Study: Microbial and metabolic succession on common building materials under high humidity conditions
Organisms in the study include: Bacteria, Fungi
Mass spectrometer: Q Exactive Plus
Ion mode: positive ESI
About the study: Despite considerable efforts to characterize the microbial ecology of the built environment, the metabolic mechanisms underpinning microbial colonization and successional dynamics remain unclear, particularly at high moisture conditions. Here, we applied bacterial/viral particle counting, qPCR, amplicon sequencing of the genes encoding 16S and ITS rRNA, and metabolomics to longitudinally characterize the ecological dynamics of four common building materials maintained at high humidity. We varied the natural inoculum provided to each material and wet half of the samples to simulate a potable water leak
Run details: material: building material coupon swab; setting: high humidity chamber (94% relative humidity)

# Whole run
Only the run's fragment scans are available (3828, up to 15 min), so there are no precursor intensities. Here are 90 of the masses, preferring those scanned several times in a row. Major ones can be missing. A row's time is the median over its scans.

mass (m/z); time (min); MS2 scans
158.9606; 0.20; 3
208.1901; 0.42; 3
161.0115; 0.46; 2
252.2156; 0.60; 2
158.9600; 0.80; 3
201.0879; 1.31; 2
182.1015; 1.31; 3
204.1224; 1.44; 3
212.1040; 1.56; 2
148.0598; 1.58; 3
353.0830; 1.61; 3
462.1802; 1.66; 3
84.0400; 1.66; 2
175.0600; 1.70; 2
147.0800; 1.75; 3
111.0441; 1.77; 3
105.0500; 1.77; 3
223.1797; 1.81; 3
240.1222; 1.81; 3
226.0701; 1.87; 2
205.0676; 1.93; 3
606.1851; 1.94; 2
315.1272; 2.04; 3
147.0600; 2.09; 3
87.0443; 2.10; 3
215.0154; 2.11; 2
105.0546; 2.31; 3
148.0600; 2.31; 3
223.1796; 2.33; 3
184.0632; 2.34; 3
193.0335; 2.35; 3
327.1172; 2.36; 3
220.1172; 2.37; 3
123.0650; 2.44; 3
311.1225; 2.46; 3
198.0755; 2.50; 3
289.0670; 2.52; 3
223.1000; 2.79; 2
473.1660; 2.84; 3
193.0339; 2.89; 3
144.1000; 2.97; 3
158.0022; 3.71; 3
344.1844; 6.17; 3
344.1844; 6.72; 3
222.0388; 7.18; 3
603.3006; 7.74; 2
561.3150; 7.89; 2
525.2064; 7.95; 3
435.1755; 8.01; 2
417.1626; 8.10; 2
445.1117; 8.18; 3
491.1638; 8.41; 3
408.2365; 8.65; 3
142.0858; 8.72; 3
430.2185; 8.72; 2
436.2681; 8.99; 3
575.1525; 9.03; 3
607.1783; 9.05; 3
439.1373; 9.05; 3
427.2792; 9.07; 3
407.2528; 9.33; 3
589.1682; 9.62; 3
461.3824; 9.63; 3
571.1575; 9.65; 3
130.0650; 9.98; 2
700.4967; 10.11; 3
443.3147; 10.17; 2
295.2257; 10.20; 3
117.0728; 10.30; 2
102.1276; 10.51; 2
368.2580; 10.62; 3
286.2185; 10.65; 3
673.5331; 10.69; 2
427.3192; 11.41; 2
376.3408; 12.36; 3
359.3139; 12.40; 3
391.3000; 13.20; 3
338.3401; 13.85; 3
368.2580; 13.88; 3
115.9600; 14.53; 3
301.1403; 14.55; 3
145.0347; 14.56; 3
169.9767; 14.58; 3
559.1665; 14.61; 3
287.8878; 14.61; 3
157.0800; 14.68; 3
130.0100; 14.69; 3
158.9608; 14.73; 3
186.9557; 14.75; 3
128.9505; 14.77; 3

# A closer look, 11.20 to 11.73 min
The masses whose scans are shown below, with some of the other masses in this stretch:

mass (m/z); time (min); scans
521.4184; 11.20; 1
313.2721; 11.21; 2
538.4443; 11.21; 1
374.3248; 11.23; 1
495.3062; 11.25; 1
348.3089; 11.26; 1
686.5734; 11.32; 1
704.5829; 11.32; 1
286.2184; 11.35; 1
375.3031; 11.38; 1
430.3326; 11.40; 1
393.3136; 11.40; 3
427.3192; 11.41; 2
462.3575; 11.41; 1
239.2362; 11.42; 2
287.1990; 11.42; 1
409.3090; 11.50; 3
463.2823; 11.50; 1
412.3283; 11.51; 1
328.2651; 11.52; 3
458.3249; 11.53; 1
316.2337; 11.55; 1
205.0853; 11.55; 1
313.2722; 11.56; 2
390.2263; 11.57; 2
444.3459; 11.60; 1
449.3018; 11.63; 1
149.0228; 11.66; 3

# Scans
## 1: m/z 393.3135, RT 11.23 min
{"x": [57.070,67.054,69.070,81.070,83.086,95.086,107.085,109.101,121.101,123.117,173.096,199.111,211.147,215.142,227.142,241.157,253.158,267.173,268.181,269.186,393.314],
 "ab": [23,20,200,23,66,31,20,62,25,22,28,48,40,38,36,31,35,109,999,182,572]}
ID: Ion formula C28H41O+; adduct and structure open. Confidence 0.95.
Peaks:
69.070 C5H9+
83.086 C6H11+
109.101 C8H13+
199.111 C14H15O+
211.147 C16H19+
267.173 C19H23O+
268.181 C19H24O+•
393.314 C28H41O+ precursor

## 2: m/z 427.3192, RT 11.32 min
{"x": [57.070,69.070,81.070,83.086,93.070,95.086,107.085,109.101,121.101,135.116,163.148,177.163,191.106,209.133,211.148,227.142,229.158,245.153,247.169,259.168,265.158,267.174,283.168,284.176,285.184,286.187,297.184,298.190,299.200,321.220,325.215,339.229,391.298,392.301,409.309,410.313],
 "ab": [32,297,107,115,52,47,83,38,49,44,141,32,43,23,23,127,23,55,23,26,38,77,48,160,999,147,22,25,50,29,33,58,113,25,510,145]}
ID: Ion formula C28H43O3+; adduct and structure open. Confidence 1.00.
Peaks:
69.070 C5H9+
81.070 C6H9+
83.086 C6H11+
93.070 C7H9+
95.086 C7H11+
107.085 C8H11+
121.101 C9H13+
135.116 C10H15+
163.148 C12H19+
191.106 C12H15O2+
227.142 C16H19O+
245.153 C16H21O2+
267.174 C19H23O+
283.168 C19H23O2+
284.176 C19H24O2+•
285.184 C19H25O2+
299.200 C20H27O2+
391.298 C28H39O+ (loss of 2 H2O)
409.309 C28H41O2+ (loss of H2O)

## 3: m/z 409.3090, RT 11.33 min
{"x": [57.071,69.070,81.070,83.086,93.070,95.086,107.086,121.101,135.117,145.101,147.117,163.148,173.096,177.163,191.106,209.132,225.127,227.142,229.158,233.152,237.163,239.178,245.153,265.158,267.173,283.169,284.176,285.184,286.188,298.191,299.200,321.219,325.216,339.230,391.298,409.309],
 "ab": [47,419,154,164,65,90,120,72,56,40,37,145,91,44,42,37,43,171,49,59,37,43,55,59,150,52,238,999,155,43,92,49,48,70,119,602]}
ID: Ion formula C28H41O2+; adduct and structure open. Confidence 0.99.
Peaks:
57.071 C4H9+
69.070 C5H9+
81.070 C6H9+
83.086 C6H11+
93.070 C7H9+
95.086 C7H11+
107.086 C8H11+
121.101 C9H13+
135.117 C10H15+
163.148 C12H19+
173.096 C12H13O+
177.163 C13H21+
191.106 C12H15O2+
225.127 C16H17O+
227.142 C16H19O+
229.158 C16H21O+
233.152 C15H21O2+
239.178 C18H23+
245.153 C16H21O2+
265.158 C19H21O+
267.173 C19H23O+
283.169 C19H23O2+
284.176 C19H24O2+•
285.184 C19H25O2+
299.200 C20H27O2+
325.216 C22H29O2+ (loss of C6H12)
391.298 C28H39O+ (loss of H2O)
409.309 C28H41O2+ precursor

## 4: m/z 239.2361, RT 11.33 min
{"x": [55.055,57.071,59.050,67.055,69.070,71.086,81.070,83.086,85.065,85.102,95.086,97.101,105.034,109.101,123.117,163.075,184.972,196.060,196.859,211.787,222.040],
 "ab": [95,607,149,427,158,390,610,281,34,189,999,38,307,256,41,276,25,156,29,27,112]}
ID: Ion formula C16H31O+; adduct and structure open. Confidence 1.00. Class: Fatty Acyls.
Peaks:
55.055 C4H7+
57.071 C4H9+
59.050 C3H7O+
67.055 C5H7+
69.070 C5H9+
71.086 C5H11+
81.070 C6H9+
83.086 C6H11+
85.102 C6H13+
95.086 C7H11+
109.101 C8H13+
123.117 C9H15+

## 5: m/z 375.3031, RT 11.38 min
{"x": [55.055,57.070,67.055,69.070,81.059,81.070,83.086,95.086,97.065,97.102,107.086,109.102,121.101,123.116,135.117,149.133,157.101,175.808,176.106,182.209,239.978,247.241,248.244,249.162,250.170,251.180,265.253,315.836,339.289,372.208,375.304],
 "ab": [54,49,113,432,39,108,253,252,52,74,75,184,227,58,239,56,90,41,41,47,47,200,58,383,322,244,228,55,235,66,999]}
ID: Ion formula C28H39+; adduct and structure open. This ion alone may not settle the call. Confidence 0.94.
Peaks:
55.055 C4H7+
57.070 C4H9+
67.055 C5H7+
69.070 C5H9+
81.070 C6H9+
83.086 C6H11+
95.086 C7H11+
97.102 C7H13+
107.086 C8H11+
109.102 C8H13+
121.101 C9H13+
123.116 C9H15+
135.117 C10H15+
149.133 C11H17+
157.101 C12H13+
247.241 C18H31+
250.170 C19H22+•
251.180 C19H23+
375.304 C28H39+ precursor

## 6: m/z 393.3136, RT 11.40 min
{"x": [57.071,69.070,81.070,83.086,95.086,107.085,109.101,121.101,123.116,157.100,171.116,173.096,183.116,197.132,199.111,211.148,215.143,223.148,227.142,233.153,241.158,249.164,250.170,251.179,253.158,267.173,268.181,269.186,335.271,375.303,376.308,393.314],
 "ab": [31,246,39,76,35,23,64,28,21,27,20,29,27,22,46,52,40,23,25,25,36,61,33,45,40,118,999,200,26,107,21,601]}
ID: Ion formula C28H41O+; adduct and structure open. Confidence 0.95.
Peaks:
69.070 C5H9+
83.086 C6H11+
109.101 C8H13+
199.111 C14H15O+
211.148 C16H19+
215.143 C15H19O+
249.164 C19H21+
251.179 C19H23+
253.158 C18H21O+
267.173 C19H23O+
268.181 C19H24O+•
375.303 C28H39+ (loss of H2O)
393.314 C28H41O+ precursor

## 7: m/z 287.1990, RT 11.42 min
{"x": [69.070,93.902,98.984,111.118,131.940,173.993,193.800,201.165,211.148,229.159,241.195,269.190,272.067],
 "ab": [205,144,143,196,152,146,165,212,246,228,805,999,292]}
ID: Ion formula C19H27O2+; adduct and structure open. Confidence 0.97.
Peaks:
69.070 C5H9+
111.118 C8H15+
201.165 C15H21+ (loss of C4H6O2)
211.148 C16H19+ (loss of C3H8O2)
229.159 C16H21O+ (loss of C3H6O)
241.195 C18H25+ (loss of CH2O2)
269.190 C19H25O+ (loss of H2O)

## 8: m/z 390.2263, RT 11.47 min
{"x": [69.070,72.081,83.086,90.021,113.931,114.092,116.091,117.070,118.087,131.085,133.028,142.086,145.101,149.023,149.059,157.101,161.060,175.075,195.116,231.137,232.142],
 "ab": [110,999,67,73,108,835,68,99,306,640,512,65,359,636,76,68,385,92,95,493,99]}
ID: Ion formula C22H32NO5+; adduct and structure open. Confidence 0.99.
Peaks:
69.070 C5H9+
72.081 C4H10N+
83.086 C6H11+
114.092 C6H12NO+
117.070 C9H9+
118.087 C5H12NO2+
131.085 C10H11+
133.028 C8H5O2+
142.086 C7H12NO2+
145.101 C11H13+
149.023 C8H5O3+
149.059 C9H9O2+
157.101 C12H13+
161.060 C10H9O2+
175.075 C11H11O2+
195.116 C15H15+
231.137 C15H19O2+

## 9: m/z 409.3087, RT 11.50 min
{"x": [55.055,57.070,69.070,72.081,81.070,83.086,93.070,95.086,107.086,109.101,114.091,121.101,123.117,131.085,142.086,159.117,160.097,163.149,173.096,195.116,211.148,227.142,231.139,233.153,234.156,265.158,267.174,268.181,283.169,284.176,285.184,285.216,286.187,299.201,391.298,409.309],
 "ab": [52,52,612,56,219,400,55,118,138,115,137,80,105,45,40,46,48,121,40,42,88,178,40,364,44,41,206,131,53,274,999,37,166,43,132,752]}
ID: Ion formula C28H41O2+; adduct and structure open. Confidence 0.99.
Peaks:
55.055 C4H7+
57.070 C4H9+
69.070 C5H9+
81.070 C6H9+
83.086 C6H11+
93.070 C7H9+
95.086 C7H11+
107.086 C8H11+
109.101 C8H13+
121.101 C9H13+
123.117 C9H15+
131.085 C10H11+
159.117 C12H15+
163.149 C12H19+
173.096 C12H13O+
195.116 C15H15+
211.148 C16H19+
231.139 C15H19O2+
233.153 C15H21O2+
265.158 C19H21O+
267.174 C19H23O+
268.181 C19H24O+•
283.169 C19H23O2+
284.176 C19H24O2+•
285.184 C19H25O2+
299.201 C20H27O2+
391.298 C28H39O+ (loss of H2O)
409.309 C28H41O2+ precursor

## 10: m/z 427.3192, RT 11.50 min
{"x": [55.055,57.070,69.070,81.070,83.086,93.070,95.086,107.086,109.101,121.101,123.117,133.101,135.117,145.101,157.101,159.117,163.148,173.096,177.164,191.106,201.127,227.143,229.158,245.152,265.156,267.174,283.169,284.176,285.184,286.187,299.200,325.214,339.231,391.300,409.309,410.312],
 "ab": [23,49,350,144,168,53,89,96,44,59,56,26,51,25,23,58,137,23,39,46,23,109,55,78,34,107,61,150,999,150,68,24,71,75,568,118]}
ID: Ion formula C28H43O3+; adduct and structure open. Confidence 1.00. Class: Steroids and steroid derivatives.
Peaks:
57.070 C4H9+
69.070 C5H9+
81.070 C6H9+
83.086 C6H11+
93.070 C7H9+
95.086 C7H11+
107.086 C8H11+
109.101 C8H13+
121.101 C9H13+
123.117 C9H15+
135.117 C10H15+
159.117 C12H15+
163.148 C12H19+
191.106 C12H15O2+
227.143 C16H19O+
229.158 C16H21O+
245.152 C16H21O2+
267.174 C19H23O+
283.169 C19H23O2+
284.176 C19H24O2+•
285.184 C19H25O2+
299.200 C20H27O2+
339.231 C23H31O2+ (loss of C5H12O)
391.300 C28H39O+ (loss of 2 H2O)
409.309 C28H41O2+ (loss of H2O)

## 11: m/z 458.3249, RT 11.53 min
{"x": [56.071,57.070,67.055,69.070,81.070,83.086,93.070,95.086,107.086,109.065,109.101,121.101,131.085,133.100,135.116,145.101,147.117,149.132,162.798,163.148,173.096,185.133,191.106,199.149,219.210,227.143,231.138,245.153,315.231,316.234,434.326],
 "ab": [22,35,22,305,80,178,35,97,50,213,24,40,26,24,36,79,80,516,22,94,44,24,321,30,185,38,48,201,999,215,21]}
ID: Ion formula C28H44NO4+; adduct and structure open. Confidence 0.97. Class: Prenol lipids.
Peaks:
69.070 C5H9+
81.070 C6H9+
83.086 C6H11+
95.086 C7H11+
107.086 C8H11+
109.065 C7H9O+
121.101 C9H13+
145.101 C11H13+
147.117 C11H15+
149.132 C11H17+
163.148 C12H19+
173.096 C12H13O+
191.106 C12H15O2+
219.210 C16H27+
231.138 C15H19O2+
245.153 C16H21O2+
315.231 C21H31O2+

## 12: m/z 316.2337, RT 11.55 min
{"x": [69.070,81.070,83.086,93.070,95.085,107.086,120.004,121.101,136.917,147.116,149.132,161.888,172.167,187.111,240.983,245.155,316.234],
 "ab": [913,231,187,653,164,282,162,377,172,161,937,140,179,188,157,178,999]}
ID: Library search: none. No confident formula. Low-mass fragments fit 147.116 C11H15+, 107.086 C8H11+, 95.085 C7H11+, 93.070 C7H9+, 83.086 C6H11+, 81.070 C6H9+, 69.070 C5H9+.

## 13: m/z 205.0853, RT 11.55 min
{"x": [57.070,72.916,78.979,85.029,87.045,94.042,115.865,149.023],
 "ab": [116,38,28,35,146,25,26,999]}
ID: Ion formula C12H13O3+; adduct and structure open. Confidence 1.00.
Peaks:
57.070 C4H9+
87.045 C4H7O2+
149.023 C8H5O3+ (loss of C4H8)

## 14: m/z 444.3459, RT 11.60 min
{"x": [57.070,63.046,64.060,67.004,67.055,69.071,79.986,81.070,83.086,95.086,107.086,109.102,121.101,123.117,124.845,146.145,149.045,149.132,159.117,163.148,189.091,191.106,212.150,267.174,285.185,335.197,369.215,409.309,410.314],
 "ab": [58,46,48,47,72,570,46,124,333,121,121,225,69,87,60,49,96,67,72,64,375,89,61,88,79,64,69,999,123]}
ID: Ion C28H46NO3+, likely [M+NH4]+ of C28H42O3; structure open. Confidence 0.90.
Peaks:
57.070 C4H9+
67.055 C5H7+
69.071 C5H9+
81.070 C6H9+
83.086 C6H11+
95.086 C7H11+
107.086 C8H11+
109.102 C8H13+
121.101 C9H13+
123.117 C9H15+
149.132 C11H17+
159.117 C12H15+
163.148 C12H19+
189.091 C12H13O2+
191.106 C12H15O2+
285.185 C19H25O2+
409.309 C28H41O2+ (loss of H2O + NH3)
Chance of each structure for C28H42O3 [M+NH4]+:
(14alpha,22e)-14-hydroxyergosta-7,22-diene-3,6-dione, CC(C)C(C)C=CC(C)C1CCC2(O)C3=CC(=O)C4CC(=O)CCC4(C)C3CCC12C, p=10%
none of these, p=90%

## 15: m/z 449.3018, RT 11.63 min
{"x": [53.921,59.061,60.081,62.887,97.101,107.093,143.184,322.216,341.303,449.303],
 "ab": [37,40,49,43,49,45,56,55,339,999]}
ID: Appears at about the same time as scan 14, and the two masses fit one molecule, C28H42O3, as [M+NH4]+ there and [M+Na]+ here. That would make the ion C28H42NaO3+.

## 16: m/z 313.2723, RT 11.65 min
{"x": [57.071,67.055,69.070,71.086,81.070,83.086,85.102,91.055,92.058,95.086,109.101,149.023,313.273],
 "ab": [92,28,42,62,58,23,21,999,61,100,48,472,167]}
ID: Tentatively the lipid MG 16:0 (C19H38O4, [M+H-H2O]+). Confidence 0.57.
Peaks:
57.071 C4H9+
69.070 C5H9+
71.086 C5H11+
81.070 C6H9+
91.055 C7H7+
95.086 C7H11+
109.101 C8H13+
313.273 C19H37O3+ precursor

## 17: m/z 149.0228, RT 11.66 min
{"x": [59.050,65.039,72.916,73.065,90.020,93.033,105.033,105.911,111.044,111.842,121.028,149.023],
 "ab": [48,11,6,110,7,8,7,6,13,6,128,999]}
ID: Ion formula C8H5O3+; adduct and structure open. Possibly formed in the source.

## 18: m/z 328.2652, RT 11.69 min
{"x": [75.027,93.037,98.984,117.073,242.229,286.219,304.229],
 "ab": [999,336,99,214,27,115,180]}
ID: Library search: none. Tentative formulas, best first: C19H38NOS+ 0.47. Losses from the precursor: C3H6 to 286.219.

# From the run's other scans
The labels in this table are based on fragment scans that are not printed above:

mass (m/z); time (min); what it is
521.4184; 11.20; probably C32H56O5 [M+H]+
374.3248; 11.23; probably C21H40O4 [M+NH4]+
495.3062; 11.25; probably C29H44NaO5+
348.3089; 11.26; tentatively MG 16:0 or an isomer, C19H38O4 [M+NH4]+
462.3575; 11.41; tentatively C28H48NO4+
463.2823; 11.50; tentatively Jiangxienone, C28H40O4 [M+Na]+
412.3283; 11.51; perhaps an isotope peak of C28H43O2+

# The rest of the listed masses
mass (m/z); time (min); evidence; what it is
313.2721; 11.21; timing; probably [M+H-H2O]+ of the molecule that gives 348.3089 (tentatively MG 16:0 or an isomer)
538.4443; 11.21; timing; probably [M+NH4]+ of the molecule that gives 521.4184 (C32H56O5)
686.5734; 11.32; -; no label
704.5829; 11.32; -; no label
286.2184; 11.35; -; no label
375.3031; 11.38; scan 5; probably C28H39+
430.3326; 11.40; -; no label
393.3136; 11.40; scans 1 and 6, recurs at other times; C28H41O+ (perhaps background, or a peak's tail)
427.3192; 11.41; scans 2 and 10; C28H43O3+
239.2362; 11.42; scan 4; C16H31O+
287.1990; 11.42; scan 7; C19H27O2+
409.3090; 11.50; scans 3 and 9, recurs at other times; C28H41O2+ (perhaps background, or a peak's tail)
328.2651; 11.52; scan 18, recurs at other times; no label (perhaps background, or a peak's tail)
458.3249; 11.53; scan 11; C28H44NO4+
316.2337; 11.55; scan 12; no label
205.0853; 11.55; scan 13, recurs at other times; C12H13O3+ (perhaps background, or a peak's tail)
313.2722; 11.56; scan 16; tentatively MG 16:0, C19H38O4 [M+H-H2O]+
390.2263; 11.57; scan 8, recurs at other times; C22H32NO5+ (perhaps background, or a peak's tail)
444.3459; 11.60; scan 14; probably C28H42O3 [M+NH4]+
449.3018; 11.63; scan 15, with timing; probably [M+Na]+ of the molecule that gives 444.3459 (C28H42O3)
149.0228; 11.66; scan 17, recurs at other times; probably C8H5O3+ (perhaps background, or a peak's tail)

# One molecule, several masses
- At 11.20 min, 2 masses probably come from one molecule, C32H56O5: 521.4184 [M+H]+ and 538.4443 [M+NH4]+.
- At 11.26 min, 2 masses probably come from one molecule, tentatively MG 16:0 or an isomer (C19H38O4): 348.3089 [M+NH4]+ and 313.2721 [M+H-H2O]+.
- At 11.60 min, 2 masses probably come from one molecule, C28H42O3: 444.3459 [M+NH4]+ and 449.3018 [M+Na]+.